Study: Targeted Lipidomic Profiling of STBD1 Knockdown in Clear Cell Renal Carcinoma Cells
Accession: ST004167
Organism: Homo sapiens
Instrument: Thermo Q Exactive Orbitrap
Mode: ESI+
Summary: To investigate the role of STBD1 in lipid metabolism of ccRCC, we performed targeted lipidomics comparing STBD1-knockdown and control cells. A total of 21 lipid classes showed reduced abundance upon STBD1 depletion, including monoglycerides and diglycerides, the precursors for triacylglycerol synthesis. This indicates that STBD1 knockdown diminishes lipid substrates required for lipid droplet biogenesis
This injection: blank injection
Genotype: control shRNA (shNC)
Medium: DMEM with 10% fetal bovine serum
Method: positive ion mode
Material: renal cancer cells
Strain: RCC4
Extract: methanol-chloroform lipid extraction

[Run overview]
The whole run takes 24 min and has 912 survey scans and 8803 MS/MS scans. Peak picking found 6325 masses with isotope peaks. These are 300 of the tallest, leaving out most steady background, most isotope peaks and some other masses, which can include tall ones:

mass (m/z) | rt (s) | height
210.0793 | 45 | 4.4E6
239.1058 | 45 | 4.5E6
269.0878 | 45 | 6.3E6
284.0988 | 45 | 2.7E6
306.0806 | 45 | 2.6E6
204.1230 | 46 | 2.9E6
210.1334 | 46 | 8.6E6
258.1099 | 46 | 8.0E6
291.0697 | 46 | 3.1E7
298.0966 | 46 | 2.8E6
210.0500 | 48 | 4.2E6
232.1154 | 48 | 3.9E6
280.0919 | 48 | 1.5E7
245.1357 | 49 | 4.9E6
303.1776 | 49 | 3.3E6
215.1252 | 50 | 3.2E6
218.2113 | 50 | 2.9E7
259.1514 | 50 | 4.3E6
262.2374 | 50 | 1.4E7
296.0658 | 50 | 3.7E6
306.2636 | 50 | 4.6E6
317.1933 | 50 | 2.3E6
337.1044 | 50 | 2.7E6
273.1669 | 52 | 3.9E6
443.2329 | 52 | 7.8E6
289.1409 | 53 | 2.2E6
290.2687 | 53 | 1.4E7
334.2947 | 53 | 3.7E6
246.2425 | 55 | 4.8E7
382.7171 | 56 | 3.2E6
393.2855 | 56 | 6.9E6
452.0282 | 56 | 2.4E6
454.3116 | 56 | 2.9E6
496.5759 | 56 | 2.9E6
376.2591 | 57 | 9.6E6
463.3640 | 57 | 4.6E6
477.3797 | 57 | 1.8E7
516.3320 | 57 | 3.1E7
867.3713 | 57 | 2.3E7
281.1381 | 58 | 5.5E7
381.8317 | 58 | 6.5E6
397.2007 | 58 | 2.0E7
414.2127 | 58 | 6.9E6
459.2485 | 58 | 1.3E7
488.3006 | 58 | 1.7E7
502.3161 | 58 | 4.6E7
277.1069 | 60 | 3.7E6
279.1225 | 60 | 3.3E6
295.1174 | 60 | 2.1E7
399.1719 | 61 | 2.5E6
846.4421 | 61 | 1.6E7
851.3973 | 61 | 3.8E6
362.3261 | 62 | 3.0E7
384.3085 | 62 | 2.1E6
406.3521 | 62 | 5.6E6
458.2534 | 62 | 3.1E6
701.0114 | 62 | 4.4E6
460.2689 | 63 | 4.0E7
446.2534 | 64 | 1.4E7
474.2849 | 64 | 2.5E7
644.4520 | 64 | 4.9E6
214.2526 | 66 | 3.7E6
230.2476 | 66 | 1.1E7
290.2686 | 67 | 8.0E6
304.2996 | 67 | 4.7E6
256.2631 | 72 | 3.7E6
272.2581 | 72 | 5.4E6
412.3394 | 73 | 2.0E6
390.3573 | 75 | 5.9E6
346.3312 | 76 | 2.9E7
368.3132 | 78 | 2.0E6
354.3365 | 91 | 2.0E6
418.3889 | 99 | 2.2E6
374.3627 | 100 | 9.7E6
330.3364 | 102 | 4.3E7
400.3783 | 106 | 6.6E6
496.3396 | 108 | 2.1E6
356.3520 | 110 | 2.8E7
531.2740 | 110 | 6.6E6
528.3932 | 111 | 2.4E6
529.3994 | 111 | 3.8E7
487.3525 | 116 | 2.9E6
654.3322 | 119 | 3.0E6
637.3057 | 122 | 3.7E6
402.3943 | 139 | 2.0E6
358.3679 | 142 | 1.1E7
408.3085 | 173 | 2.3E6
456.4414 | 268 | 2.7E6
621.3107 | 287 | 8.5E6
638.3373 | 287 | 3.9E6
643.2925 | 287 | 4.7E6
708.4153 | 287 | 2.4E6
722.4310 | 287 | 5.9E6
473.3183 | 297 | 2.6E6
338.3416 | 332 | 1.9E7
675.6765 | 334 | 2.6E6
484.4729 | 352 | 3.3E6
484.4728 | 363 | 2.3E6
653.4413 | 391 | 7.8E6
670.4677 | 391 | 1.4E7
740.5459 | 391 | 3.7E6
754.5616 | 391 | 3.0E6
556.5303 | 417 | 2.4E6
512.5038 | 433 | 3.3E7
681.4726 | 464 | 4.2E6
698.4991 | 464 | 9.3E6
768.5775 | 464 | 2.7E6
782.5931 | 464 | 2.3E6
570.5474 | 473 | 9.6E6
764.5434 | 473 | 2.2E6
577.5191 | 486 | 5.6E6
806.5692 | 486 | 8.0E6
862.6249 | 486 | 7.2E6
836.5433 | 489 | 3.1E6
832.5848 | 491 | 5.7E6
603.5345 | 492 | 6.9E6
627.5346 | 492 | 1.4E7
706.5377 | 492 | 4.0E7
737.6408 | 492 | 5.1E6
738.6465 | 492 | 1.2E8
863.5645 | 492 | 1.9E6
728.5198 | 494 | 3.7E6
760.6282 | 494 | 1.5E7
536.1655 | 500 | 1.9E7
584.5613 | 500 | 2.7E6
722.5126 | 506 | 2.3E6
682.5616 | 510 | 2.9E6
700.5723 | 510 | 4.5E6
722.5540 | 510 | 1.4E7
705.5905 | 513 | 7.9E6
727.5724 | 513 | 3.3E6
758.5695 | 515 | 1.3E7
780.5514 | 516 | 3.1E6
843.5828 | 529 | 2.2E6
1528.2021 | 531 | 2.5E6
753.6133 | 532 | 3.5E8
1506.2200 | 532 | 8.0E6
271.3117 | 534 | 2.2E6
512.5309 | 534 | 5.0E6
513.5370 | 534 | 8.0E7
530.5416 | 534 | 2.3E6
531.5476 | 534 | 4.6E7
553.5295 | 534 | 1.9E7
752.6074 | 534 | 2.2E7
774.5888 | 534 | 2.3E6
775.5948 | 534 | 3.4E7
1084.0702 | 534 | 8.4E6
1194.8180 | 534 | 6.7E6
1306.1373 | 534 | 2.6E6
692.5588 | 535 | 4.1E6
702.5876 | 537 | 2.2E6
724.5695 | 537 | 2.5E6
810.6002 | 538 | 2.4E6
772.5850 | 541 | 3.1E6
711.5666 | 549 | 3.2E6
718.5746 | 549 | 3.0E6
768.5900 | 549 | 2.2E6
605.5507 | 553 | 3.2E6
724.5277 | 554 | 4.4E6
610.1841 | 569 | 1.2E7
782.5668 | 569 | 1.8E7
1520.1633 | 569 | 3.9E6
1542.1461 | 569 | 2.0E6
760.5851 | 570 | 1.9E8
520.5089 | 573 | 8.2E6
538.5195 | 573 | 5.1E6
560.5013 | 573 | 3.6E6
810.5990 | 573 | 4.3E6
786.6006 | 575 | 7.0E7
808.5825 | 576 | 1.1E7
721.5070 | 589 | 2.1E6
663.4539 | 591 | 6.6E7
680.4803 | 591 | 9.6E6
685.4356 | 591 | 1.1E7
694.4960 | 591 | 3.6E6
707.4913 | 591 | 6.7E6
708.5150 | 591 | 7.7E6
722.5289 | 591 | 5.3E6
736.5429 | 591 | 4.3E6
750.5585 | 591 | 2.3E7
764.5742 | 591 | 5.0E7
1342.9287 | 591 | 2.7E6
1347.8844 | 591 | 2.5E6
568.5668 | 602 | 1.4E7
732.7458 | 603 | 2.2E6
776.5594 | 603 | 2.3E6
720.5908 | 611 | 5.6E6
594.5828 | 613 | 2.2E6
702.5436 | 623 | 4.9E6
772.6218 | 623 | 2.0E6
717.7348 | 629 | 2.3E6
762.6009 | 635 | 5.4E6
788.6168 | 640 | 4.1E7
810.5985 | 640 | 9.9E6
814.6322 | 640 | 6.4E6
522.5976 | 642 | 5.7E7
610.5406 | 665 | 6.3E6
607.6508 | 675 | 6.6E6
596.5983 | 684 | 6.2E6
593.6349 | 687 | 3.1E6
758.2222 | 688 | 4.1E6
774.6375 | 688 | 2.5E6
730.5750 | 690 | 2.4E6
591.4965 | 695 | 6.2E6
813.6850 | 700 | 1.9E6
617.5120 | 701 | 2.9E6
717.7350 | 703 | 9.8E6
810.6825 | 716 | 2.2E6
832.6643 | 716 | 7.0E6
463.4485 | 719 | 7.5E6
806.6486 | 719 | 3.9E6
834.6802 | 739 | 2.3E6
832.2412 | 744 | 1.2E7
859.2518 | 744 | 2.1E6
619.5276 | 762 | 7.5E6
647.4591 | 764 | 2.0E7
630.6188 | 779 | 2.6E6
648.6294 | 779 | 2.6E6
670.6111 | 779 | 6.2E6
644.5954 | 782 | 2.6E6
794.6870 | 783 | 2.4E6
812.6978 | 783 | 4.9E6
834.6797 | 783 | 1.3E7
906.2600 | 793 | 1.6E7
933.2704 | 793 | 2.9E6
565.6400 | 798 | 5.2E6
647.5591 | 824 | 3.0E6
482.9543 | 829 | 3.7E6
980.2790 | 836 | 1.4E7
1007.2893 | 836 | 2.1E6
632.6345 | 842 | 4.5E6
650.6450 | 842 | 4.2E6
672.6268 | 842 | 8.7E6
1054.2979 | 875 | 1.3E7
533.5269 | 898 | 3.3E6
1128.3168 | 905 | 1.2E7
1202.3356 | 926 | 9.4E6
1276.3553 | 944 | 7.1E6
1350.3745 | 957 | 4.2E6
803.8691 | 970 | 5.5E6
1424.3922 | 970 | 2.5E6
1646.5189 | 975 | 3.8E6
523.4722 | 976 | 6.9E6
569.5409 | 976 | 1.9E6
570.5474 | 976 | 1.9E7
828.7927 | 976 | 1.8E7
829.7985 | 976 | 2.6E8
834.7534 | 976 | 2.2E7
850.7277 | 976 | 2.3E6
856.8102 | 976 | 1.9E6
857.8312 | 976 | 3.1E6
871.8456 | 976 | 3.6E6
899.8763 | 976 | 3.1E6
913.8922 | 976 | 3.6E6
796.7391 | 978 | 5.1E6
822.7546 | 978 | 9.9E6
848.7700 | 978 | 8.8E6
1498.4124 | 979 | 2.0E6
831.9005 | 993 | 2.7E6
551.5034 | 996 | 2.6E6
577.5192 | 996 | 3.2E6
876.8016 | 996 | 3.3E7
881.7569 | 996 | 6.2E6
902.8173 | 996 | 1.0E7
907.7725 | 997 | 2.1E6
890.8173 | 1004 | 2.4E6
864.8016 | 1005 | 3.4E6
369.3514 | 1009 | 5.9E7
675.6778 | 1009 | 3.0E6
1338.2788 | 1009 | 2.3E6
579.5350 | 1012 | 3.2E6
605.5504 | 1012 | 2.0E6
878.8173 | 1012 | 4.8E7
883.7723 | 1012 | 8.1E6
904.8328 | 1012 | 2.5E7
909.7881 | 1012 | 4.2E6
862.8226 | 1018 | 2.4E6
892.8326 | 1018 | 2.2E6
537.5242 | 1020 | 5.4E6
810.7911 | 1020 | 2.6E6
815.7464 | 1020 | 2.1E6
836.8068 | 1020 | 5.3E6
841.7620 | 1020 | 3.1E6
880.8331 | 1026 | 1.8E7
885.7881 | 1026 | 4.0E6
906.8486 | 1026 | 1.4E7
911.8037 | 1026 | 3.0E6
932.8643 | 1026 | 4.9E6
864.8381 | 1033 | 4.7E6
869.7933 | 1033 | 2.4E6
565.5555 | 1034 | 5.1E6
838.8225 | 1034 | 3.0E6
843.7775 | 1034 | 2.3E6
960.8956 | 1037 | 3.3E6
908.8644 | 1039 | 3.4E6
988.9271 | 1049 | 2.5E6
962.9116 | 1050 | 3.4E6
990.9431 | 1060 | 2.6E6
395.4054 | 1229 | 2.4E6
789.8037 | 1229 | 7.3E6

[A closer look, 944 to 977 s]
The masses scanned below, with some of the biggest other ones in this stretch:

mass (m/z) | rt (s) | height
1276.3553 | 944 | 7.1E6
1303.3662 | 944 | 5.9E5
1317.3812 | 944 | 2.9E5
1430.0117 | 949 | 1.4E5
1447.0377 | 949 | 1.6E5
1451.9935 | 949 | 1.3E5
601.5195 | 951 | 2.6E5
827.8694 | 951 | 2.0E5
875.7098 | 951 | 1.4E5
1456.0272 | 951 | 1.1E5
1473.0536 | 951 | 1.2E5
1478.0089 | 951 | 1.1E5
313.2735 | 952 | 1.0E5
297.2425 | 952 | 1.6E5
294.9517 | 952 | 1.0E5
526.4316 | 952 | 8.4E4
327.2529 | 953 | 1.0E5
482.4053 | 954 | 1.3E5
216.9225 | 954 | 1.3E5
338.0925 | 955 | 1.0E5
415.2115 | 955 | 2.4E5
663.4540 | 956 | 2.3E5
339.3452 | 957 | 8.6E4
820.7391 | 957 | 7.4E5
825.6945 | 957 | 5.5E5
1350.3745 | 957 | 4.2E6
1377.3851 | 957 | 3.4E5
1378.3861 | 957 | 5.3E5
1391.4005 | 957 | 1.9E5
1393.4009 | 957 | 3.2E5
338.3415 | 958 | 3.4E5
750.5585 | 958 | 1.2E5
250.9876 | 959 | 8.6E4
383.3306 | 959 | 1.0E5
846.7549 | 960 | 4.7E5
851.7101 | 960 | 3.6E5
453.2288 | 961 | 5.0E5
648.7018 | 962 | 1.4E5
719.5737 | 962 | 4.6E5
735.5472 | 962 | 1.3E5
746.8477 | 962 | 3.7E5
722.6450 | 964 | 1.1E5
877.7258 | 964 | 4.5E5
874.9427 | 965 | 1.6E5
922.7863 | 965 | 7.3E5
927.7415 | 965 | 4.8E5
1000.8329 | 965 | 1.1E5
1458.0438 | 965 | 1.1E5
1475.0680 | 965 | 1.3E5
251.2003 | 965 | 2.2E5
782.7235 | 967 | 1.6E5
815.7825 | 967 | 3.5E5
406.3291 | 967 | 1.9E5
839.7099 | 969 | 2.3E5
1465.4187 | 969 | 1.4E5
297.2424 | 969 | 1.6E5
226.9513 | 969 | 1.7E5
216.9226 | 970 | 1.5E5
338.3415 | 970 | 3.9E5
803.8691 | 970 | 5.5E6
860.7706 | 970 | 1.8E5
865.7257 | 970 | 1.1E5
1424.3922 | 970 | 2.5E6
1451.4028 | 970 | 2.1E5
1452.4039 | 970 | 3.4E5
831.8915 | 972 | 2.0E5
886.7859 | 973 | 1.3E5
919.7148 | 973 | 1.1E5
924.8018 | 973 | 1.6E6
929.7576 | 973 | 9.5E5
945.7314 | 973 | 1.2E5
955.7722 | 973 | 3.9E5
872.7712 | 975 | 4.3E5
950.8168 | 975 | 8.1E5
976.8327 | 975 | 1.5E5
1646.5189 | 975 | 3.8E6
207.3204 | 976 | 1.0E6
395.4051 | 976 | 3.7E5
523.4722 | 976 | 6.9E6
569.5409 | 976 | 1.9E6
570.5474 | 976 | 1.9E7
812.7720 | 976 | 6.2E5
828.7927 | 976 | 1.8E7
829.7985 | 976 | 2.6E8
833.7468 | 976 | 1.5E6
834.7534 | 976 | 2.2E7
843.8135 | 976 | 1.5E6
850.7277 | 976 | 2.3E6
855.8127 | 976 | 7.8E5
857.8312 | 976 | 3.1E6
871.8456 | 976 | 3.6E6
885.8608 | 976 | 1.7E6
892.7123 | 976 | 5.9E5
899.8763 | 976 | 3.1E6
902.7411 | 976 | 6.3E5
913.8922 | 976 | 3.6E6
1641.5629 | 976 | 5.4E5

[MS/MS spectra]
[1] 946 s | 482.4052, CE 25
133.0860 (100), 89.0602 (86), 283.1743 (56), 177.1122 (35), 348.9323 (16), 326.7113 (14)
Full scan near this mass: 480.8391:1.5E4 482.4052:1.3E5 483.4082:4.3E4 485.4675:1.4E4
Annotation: Ion C25H56NO7+, likely [M+NH4]+ of C25H52O7; structure open.
Structure candidates for C25H52O7 [M+NH4]+, most likely first: CCCCCCCCCCCCCOCCOCCOCCOCCOCCOCCO: 28% | CCCCCCCCCCCC(C)OCCOCCOCCOCCOCCOCCO (in silico): 6% | not listed: 66%

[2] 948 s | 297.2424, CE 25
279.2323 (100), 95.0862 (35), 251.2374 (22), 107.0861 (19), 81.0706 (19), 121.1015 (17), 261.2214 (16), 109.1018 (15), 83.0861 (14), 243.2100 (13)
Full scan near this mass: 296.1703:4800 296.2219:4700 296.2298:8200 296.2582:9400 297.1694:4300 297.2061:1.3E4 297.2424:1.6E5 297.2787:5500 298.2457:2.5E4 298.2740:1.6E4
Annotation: The ion is C18H33O3+.
Peak assignments: 279.2323 C18H31O2+ (H2O lost) | 251.2374 C17H31O+ (CH2O2 lost) | 121.1015 C9H13+ | 109.1018 C8H13+ | 107.0861 C8H11+ | 95.0862 C7H11+ | 83.0861 C6H11+ | 81.0706 C6H9+

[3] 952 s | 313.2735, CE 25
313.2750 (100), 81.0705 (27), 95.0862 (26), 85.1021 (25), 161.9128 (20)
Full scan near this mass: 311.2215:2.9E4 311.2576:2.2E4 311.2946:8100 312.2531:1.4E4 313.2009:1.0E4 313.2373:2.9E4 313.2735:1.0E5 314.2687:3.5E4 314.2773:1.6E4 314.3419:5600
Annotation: The ion is C19H37O3+.
Peak assignments: 313.2750 precursor | 95.0862 C7H11+ | 85.1021 C6H13+ | 81.0705 C6H9+

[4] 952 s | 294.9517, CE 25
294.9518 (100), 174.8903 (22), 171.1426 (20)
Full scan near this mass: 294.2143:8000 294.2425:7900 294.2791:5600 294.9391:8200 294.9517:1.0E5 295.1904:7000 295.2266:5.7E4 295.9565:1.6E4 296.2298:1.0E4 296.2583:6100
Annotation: Likely inorganic or metal-containing ion. This scan alone may not settle the call.

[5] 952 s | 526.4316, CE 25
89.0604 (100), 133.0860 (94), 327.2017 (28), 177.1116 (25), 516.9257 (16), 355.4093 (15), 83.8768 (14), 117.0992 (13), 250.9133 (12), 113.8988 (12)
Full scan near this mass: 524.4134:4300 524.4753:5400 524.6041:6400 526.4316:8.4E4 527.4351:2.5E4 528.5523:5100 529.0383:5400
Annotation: Tentative composition C27H60NO8+. This spectrum alone may not be enough to confirm it.
Structure candidates for C27H56O8 [M+NH4]+, most likely first: CCCCCCCCCCCCCOCCOCCOCCOCCOCCOCCOCCO: 13% | CC(C)CCCCCCCCCCOCCOCCOCCOCCOCCOCCOCCO: 10% | not listed: 77%

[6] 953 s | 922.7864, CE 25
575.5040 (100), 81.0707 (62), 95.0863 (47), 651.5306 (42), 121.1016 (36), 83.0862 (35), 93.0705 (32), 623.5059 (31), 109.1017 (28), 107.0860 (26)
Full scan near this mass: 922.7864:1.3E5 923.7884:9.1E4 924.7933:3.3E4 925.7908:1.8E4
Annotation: The ion is C59H104NO6+. Likely class: Glycerolipids.
Peak assignments: 623.5059 C41H67O4+ | 121.1016 C9H13+ | 109.1017 C8H13+ | 107.0860 C8H11+ | 95.0863 C7H11+ | 93.0705 C7H9+ | 83.0862 C6H11+ | 81.0707 C6H9+

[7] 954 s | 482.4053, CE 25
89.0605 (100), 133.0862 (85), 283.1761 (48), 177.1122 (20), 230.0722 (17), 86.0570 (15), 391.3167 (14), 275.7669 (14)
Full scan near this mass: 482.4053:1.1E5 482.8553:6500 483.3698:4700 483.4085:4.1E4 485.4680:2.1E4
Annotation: Ion C25H56NO7+, likely [M+NH4]+ of C25H52O7; structure open. Likely class: Organooxygen compounds.
Peak assignments: 283.1761 C12H27O7+
Structure candidates for C25H52O7 [M+NH4]+, most likely first: CCCCCCCCCCCCCOCCOCCOCCOCCOCCOCCO: 28% | CCCCCCCCCCCC(C)OCCOCCOCCOCCOCCOCCO (in silico): 6% | not listed: 66%

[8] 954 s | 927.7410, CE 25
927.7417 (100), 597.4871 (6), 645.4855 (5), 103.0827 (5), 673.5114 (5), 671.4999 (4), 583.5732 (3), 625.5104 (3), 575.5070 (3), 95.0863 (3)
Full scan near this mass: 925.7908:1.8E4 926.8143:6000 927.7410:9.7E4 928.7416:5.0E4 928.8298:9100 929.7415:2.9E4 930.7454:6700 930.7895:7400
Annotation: The ion is C59H100NaO6+. This scan alone may not settle the call.

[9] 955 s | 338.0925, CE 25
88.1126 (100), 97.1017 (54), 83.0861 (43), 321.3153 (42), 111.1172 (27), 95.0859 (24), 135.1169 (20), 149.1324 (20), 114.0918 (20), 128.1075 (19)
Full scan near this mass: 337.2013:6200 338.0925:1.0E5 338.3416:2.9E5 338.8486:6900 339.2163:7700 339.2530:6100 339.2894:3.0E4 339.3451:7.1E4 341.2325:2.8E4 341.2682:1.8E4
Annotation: Small ions: 128.1075 C7H14NO+, 114.0918 C6H12NO+, 111.1172 C8H15+, 97.1017 C7H13+, 95.0859 C7H11+, 88.1126 C5H14N+, 83.0861 C6H11+. No confident formula. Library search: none. The spectrum may be mixed.

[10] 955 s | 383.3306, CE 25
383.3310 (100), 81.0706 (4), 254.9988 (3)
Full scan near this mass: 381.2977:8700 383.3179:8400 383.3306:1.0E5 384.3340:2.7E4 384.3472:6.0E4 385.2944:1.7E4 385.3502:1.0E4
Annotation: Tentative composition C27H43O+. This scan alone may not settle the call.
Peak assignments: 383.3310 precursor | 81.0706 C6H9+
Structure candidates, most likely first: 3,5-cholestadien-7-one, CC(C)CCCC(C)C1CCC2C3C(=O)C=C4C=CCCC4(C)C3CCC12C as [M+H]+: 35% | CC(C)CCCC(C)C1CCC2C3C(C=O)=C4C=CCCC4(C)C3CCC12C as [M+H]+: 8% | 7-Oxocholesterol, CC(C)CCCC(C)C1CCC2C3C(=O)C=C4CC(O)CCC4(C)C3CCC12C as [M+H-H2O]+: 4% | not listed: 53%

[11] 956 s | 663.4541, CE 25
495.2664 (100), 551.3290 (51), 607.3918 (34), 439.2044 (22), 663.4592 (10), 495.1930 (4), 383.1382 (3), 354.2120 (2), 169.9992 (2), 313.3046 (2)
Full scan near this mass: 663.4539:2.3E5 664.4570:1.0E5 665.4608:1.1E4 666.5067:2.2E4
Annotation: [M+H]+ of C42H63O4P, probably Tris(2,4-di-tert-butylphenyl)phosphate, CC(C)(C)c1ccc(OP(=O)(Oc2ccc(C(C)(C)C)cc2C(C)(C)C)Oc2ccc(C(C)(C)C)cc2C(C)(C)C)c(C(C)(C)C)c1.

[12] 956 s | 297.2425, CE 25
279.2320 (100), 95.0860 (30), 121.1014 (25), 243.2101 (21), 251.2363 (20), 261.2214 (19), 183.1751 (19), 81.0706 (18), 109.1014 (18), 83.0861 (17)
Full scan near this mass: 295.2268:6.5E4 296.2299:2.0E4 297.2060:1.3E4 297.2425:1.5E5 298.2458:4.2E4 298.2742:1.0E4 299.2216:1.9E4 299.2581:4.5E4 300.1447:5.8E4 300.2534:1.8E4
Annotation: The ion is C18H33O3+.
Peak assignments: 183.1751 C12H23O+ | 121.1014 C9H13+ | 109.1014 C8H13+ | 95.0860 C7H11+ | 83.0861 C6H11+ | 81.0706 C6H9+

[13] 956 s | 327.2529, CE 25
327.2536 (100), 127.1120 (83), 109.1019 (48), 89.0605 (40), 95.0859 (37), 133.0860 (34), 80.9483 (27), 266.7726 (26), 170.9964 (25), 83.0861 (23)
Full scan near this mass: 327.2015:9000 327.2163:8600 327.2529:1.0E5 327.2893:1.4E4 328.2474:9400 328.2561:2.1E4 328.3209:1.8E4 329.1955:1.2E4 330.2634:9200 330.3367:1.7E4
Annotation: The ion is C19H35O4+.
Peak assignments: 327.2536 precursor | 127.1120 C8H15O+ | 109.1019 C8H13+ | 95.0859 C7H11+ | 83.0861 C6H11+

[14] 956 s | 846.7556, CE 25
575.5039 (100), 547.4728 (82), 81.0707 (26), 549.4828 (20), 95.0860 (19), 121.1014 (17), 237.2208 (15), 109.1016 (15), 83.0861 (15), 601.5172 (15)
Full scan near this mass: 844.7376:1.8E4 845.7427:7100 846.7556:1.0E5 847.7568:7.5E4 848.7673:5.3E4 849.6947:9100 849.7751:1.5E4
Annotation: Level 3: TG 50:3 | C53H96O6 | [M+NH4]+.
Peak assignments: 121.1014 C9H13+ | 109.1016 C8H13+ | 95.0860 C7H11+ | 83.0861 C6H11+ | 81.0707 C6H9+

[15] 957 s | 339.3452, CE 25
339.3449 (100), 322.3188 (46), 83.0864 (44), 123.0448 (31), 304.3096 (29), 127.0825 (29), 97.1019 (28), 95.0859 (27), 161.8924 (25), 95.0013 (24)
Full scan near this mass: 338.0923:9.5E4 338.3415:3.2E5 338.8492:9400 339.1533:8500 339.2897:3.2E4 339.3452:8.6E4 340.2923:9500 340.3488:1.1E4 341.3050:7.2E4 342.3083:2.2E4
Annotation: The ion is C22H44NO+. What was isolated is the M+1 isotope of that ion.

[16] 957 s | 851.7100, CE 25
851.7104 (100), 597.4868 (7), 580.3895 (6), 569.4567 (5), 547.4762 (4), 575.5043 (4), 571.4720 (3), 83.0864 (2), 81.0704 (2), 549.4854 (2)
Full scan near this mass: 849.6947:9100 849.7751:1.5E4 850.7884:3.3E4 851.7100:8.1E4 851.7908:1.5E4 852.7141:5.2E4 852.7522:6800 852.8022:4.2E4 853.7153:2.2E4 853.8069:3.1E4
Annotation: Appears at about the same time as scan 14, and together they fit one molecule, C53H96O6, as [M+NH4]+ there and [M+Na]+ here. So this ion is probably C53H96NaO6+.
Peak assignments: 851.7104 precursor | 597.4868 C37H66NaO4+ | 571.4720 C35H64NaO4+ | 569.4567 C35H62NaO4+ | 547.4762 C35H63O4+ | 83.0864 C6H11+ | 81.0704 C6H9+

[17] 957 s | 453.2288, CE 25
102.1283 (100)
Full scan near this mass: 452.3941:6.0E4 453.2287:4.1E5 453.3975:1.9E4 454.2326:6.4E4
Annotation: Small ions: 102.1283 C6H16N+. Tentative formulas, best first: C28H29N4O2+ 0.39. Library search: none.

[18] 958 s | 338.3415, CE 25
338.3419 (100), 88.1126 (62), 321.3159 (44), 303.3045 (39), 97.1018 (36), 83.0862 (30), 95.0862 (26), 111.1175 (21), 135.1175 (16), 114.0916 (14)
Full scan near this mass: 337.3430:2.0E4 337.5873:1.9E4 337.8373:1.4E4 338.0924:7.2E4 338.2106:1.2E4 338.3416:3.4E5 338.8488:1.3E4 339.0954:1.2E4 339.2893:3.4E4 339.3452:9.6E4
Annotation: Ion C22H44NO+, likely [M+H]+ of C22H43NO; structure open.
Peak assignments: 338.3419 precursor | 321.3159 C22H41O+ (NH3 lost) | 135.1175 C10H15+ | 114.0916 C6H12NO+ | 111.1175 C8H15+ | 97.1018 C7H13+ | 95.0862 C7H11+ | 88.1126 C5H14N+ | 83.0862 C6H11+

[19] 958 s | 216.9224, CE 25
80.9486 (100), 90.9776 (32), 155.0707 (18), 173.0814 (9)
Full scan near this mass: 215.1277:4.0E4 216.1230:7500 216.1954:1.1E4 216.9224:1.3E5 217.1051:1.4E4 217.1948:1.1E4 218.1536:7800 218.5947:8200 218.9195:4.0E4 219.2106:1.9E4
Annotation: Probably not a sample metabolite as such: salt cluster ion, C2H2O4ClNa4+.

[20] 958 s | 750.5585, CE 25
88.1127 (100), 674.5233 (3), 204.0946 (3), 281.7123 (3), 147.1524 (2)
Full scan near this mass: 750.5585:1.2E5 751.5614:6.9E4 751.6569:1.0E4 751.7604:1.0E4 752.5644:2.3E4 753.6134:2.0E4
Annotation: Small ions: 88.1127 C5H14N+. Tentative formulas, best first: C47H77NO4P+ 0.14. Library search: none.

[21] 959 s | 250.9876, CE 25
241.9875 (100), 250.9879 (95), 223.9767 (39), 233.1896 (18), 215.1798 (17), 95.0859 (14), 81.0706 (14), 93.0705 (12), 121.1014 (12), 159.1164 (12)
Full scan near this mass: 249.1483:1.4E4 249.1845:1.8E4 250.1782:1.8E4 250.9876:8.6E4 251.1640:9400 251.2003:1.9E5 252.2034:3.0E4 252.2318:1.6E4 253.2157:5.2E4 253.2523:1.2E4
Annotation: Mass differences fit HCN to 223.9767. No confident formula. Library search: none. The spectrum may be mixed.

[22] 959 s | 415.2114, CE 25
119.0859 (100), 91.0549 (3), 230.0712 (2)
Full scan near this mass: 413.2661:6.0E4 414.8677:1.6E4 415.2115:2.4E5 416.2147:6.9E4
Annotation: Tentative composition C24H31O6+.
Peak assignments: 119.0859 C9H11+

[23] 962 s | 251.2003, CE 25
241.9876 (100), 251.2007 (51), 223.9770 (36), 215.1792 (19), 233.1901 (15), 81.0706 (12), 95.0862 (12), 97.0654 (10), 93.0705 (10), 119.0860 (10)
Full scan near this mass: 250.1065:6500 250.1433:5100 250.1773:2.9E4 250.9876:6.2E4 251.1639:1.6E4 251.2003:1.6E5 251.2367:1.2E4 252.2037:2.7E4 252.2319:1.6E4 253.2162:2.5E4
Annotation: The ion is C16H27O2+.

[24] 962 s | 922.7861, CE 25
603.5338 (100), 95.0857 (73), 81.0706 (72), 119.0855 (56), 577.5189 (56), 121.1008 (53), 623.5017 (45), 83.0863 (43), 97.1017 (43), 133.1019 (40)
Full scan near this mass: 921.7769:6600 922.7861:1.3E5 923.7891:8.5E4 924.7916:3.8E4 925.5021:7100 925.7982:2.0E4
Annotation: The ion is C59H104NO6+. Likely class: Glycerolipids.
Peak assignments: 133.1019 C10H13+ | 121.1008 C9H13+ | 119.0855 C9H11+ | 97.1017 C7H13+ | 95.0857 C7H11+ | 83.0863 C6H11+ | 81.0706 C6H9+

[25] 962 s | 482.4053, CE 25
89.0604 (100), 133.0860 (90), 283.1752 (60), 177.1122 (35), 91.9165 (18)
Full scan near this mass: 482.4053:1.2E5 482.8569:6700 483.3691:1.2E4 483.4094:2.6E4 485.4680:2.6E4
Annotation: [M+NH4]+ of C25H52O7; a weak lead is CCCCCCCCCCCCCOCCOCCOCCOCCOCCOCCO or something close to it.
Structure candidates for C25H52O7 [M+NH4]+, most likely first: CCCCCCCCCCCCCOCCOCCOCCOCCOCCOCCO: 32% | not listed: 68%

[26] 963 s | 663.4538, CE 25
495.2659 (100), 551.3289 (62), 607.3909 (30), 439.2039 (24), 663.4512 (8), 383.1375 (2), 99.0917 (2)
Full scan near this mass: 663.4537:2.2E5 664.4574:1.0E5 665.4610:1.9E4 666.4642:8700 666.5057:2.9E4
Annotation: [M+H]+ of C42H63O4P, probably Tris(2,4-di-tert-butylphenyl)phosphate, CC(C)(C)c1ccc(OP(=O)(Oc2ccc(C(C)(C)C)cc2C(C)(C)C)Oc2ccc(C(C)(C)C)cc2C(C)(C)C)c(C(C)(C)C)c1.

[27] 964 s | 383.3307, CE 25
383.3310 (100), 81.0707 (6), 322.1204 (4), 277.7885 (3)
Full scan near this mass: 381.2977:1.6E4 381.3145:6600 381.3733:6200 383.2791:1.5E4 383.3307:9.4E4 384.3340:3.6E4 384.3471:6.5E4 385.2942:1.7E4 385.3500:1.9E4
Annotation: The ion is C27H43O+. This scan alone may not settle the call.

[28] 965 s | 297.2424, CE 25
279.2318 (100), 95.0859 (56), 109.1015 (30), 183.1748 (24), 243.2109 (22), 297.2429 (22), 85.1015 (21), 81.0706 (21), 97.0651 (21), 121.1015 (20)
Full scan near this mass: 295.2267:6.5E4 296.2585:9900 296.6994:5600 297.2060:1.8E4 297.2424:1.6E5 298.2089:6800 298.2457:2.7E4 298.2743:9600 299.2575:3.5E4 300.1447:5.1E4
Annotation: The ion is C18H33O3+.
Peak assignments: 297.2429 precursor | 243.2109 C18H27+ (3 H2O lost) | 183.1748 C12H23O+ | 121.1015 C9H13+ | 109.1015 C8H13+ | 97.0651 C6H9O+ | 95.0859 C7H11+ | 85.1015 C6H13+ | 81.0706 C6H9+

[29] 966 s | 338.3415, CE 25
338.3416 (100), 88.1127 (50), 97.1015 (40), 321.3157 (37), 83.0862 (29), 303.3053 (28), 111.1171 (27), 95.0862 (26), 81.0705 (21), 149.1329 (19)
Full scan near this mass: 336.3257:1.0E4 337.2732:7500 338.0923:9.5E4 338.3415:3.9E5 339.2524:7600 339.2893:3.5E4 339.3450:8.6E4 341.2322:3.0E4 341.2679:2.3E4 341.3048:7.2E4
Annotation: Ion C22H44NO+, likely [M+H]+ of C22H43NO; structure open.
Peak assignments: 338.3416 precursor | 321.3157 C22H41O+ (NH3 lost) | 303.3053 C22H39+ (H2O + NH3 lost) | 149.1329 C11H17+ | 111.1171 C8H15+ | 97.1015 C7H13+ | 95.0862 C7H11+ | 88.1127 C5H14N+ | 83.0862 C6H11+ | 81.0705 C6H9+

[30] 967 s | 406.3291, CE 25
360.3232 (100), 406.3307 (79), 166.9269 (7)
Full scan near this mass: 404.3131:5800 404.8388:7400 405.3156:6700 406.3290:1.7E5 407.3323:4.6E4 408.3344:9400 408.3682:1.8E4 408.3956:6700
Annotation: Tentative composition C23H45NNaO3+. This scan alone may not settle the call.

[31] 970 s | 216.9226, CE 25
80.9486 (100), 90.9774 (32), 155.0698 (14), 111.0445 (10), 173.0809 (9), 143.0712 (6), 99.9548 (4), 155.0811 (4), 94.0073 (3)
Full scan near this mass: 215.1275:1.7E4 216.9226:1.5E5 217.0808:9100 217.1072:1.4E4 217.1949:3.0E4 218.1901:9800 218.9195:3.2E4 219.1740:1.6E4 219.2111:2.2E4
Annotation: Probably not a sample metabolite as such: salt cluster ion, C2H2O4ClNa4+.

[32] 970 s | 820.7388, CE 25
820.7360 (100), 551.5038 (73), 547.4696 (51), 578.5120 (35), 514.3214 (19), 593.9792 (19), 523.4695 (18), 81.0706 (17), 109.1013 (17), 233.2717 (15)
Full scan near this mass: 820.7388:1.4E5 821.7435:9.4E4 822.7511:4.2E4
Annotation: Small ions: 109.1013 C8H13+, 81.0706 C6H9+. No confident formula. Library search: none.

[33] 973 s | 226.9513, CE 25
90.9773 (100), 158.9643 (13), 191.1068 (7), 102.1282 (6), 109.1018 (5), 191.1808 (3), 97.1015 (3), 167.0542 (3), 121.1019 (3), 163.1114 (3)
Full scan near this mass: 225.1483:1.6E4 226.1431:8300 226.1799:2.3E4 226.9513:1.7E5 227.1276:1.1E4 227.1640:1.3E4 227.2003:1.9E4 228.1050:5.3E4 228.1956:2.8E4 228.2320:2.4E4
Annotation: Likely salt cluster ion.

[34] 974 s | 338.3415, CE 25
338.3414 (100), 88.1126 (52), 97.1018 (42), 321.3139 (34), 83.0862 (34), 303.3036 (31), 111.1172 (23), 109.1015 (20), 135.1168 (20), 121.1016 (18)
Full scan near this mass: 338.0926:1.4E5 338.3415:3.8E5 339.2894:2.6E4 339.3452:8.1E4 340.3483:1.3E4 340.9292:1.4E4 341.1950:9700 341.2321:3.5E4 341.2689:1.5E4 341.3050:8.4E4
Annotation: Ion C22H44NO+, likely [M+H]+ of C22H43NO; structure open.
Peak assignments: 338.3414 precursor | 135.1168 C10H15+ | 121.1016 C9H13+ | 111.1172 C8H15+ | 109.1015 C8H13+ | 97.1018 C7H13+ | 88.1126 C5H14N+ | 83.0862 C6H11+

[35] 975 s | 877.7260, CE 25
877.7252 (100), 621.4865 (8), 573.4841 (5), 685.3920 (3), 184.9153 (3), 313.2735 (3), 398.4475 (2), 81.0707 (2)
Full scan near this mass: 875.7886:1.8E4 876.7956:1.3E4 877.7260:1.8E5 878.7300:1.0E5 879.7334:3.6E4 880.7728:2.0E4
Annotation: Tentative composition C55H98NaO6+. This scan alone may not settle the call.

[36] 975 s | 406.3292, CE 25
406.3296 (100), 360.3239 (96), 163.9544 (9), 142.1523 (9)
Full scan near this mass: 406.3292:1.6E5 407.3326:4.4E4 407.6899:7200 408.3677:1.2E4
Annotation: Tentative composition C23H45NNaO3+.

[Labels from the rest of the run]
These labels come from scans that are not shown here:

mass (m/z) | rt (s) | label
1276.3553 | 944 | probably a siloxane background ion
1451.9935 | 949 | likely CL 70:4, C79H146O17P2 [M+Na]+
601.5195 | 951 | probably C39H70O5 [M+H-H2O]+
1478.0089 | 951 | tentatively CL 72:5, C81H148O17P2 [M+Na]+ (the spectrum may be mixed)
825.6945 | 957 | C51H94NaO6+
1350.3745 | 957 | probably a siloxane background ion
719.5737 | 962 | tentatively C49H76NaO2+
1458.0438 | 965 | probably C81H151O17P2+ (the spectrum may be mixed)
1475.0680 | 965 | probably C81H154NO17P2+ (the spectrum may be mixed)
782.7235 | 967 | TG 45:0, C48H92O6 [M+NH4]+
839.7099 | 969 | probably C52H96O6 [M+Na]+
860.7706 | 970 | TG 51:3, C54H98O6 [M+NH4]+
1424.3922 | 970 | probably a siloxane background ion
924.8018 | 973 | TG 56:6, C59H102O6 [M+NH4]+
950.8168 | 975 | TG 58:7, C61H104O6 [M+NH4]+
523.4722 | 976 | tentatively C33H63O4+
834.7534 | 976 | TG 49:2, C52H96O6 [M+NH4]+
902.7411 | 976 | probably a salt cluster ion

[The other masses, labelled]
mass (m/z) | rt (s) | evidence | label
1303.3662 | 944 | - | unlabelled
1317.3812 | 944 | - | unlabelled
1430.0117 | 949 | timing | probably [M+H]+ of the molecule that gives 1451.9935 (likely CL 70:4)
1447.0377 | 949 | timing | probably [M+NH4]+ of the molecule that gives 1451.9935 (likely CL 70:4)
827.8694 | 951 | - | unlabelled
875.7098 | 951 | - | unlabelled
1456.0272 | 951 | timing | probably [M+H]+ of the molecule that gives 1478.0089 (tentatively CL 72:5)
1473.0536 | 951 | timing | probably [M+NH4]+ of the molecule that gives 1478.0089 (tentatively CL 72:5)
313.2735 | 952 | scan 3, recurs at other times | C19H37O3+ (perhaps background, or a peak's tail)
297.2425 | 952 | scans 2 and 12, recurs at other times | C18H33O3+ (perhaps background, or a peak's tail)
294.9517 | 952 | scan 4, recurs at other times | probably an inorganic or metal-containing ion (perhaps background, or a peak's tail)
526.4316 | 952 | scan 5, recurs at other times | tentatively C27H60NO8+ (perhaps background, or a peak's tail)
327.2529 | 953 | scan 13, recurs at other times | C19H35O4+ (perhaps background, or a peak's tail)
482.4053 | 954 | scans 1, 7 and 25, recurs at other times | tentatively CCCCCCCCCCCCCOCCOCCOCCOCCOCCOCCO or an isomer, C25H52O7 [M+NH4]+, usually a lab contaminant (perhaps background, or a peak's tail)
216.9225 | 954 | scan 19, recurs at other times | probably a salt cluster ion (perhaps background, or a peak's tail)
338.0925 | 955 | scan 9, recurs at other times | unlabelled (perhaps background, or a peak's tail)
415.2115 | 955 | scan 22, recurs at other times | tentatively C24H31O6+ (perhaps background, or a peak's tail)
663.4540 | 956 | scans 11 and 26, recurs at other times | likely Tris(2,4-di-tert-butylphenyl)phosphate, C42H63O4P [M+H]+, usually a lab contaminant (perhaps background, or a peak's tail)
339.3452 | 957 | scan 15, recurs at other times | perhaps an isotope peak of C22H44NO+ (perhaps background, or a peak's tail)
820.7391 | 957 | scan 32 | unlabelled
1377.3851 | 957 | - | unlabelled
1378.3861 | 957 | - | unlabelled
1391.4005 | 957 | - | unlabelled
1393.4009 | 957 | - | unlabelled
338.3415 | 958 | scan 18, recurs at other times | probably C22H43NO [M+H]+ (perhaps background, or a peak's tail)
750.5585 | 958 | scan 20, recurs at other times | unlabelled (perhaps background, or a peak's tail)
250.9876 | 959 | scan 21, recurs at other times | unlabelled (perhaps background, or a peak's tail)
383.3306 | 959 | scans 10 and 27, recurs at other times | tentatively C27H43O+ (perhaps background, or a peak's tail)
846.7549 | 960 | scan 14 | TG 50:3, C53H96O6 [M+NH4]+
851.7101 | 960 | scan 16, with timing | probably [M+Na]+ of the molecule that gives 846.7549 (TG 50:3)
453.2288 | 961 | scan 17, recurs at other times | unlabelled (perhaps background, or a peak's tail)
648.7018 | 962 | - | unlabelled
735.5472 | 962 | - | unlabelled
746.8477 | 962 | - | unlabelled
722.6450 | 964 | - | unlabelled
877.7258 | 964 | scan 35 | tentatively C55H98NaO6+
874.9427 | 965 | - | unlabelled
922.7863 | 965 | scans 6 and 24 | C59H104NO6+
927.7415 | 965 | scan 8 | probably C59H100NaO6+
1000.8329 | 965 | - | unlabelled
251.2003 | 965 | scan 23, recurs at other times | probably C16H27O2+ (perhaps background, or a peak's tail)
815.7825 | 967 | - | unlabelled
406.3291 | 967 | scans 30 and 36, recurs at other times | tentatively C23H45NNaO3+ (perhaps background, or a peak's tail)
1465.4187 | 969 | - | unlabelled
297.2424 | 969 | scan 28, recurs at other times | C18H33O3+ (perhaps background, or a peak's tail)
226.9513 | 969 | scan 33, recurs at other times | probably a salt cluster ion (perhaps background, or a peak's tail)
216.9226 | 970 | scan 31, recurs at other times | probably a salt cluster ion (perhaps background, or a peak's tail)
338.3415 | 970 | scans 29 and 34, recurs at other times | probably C22H43NO [M+H]+ (perhaps background, or a peak's tail)
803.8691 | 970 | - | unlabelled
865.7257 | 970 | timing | probably [M+Na]+ of the molecule that gives 860.7706 (TG 51:3)
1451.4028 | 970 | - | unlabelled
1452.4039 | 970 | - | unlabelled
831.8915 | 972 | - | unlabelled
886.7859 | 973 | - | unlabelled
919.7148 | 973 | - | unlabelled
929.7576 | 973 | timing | probably [M+Na]+ of the molecule that gives 924.8018 (TG 56:6)
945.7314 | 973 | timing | probably [M+K]+ of the molecule that gives 924.8018 (TG 56:6)
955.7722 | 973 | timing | probably [M+Na]+ of the molecule that gives 950.8168 (TG 58:7)
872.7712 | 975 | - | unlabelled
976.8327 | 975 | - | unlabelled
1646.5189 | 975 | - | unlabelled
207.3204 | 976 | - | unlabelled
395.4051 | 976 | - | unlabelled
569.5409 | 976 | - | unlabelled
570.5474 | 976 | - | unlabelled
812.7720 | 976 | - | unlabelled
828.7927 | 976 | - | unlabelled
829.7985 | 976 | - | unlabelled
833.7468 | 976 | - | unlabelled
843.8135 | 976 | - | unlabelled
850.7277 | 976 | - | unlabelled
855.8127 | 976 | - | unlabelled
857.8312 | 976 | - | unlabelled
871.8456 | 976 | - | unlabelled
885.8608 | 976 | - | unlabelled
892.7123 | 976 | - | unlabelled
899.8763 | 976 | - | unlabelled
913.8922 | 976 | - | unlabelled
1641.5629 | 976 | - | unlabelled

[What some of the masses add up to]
- At 949 s, 3 masses probably come from one molecule, likely CL 70:4 (C79H146O17P2): 1451.9935 [M+Na]+, 1430.0117 [M+H]+ and 1447.0377 [M+NH4]+.
- At 951 s, 3 masses probably come from one molecule, tentatively CL 72:5 (C81H148O17P2): 1478.0089 [M+Na]+, 1456.0272 [M+H]+ and 1473.0536 [M+NH4]+.
- At 960 s, 2 masses probably come from one molecule, TG 50:3 (C53H96O6): 846.7549 [M+NH4]+ and 851.7101 [M+Na]+.
- At 970 s, 2 masses probably come from one molecule, TG 51:3 (C54H98O6): 860.7706 [M+NH4]+ and 865.7257 [M+Na]+.
- At 973 s, 3 masses probably come from one molecule, TG 56:6 (C59H102O6): 924.8018 [M+NH4]+, 929.7576 [M+Na]+ and 945.7314 [M+K]+.
- At 975 s, 2 masses probably come from one molecule, TG 58:7 (C61H104O6): 950.8168 [M+NH4]+ and 955.7722 [M+Na]+.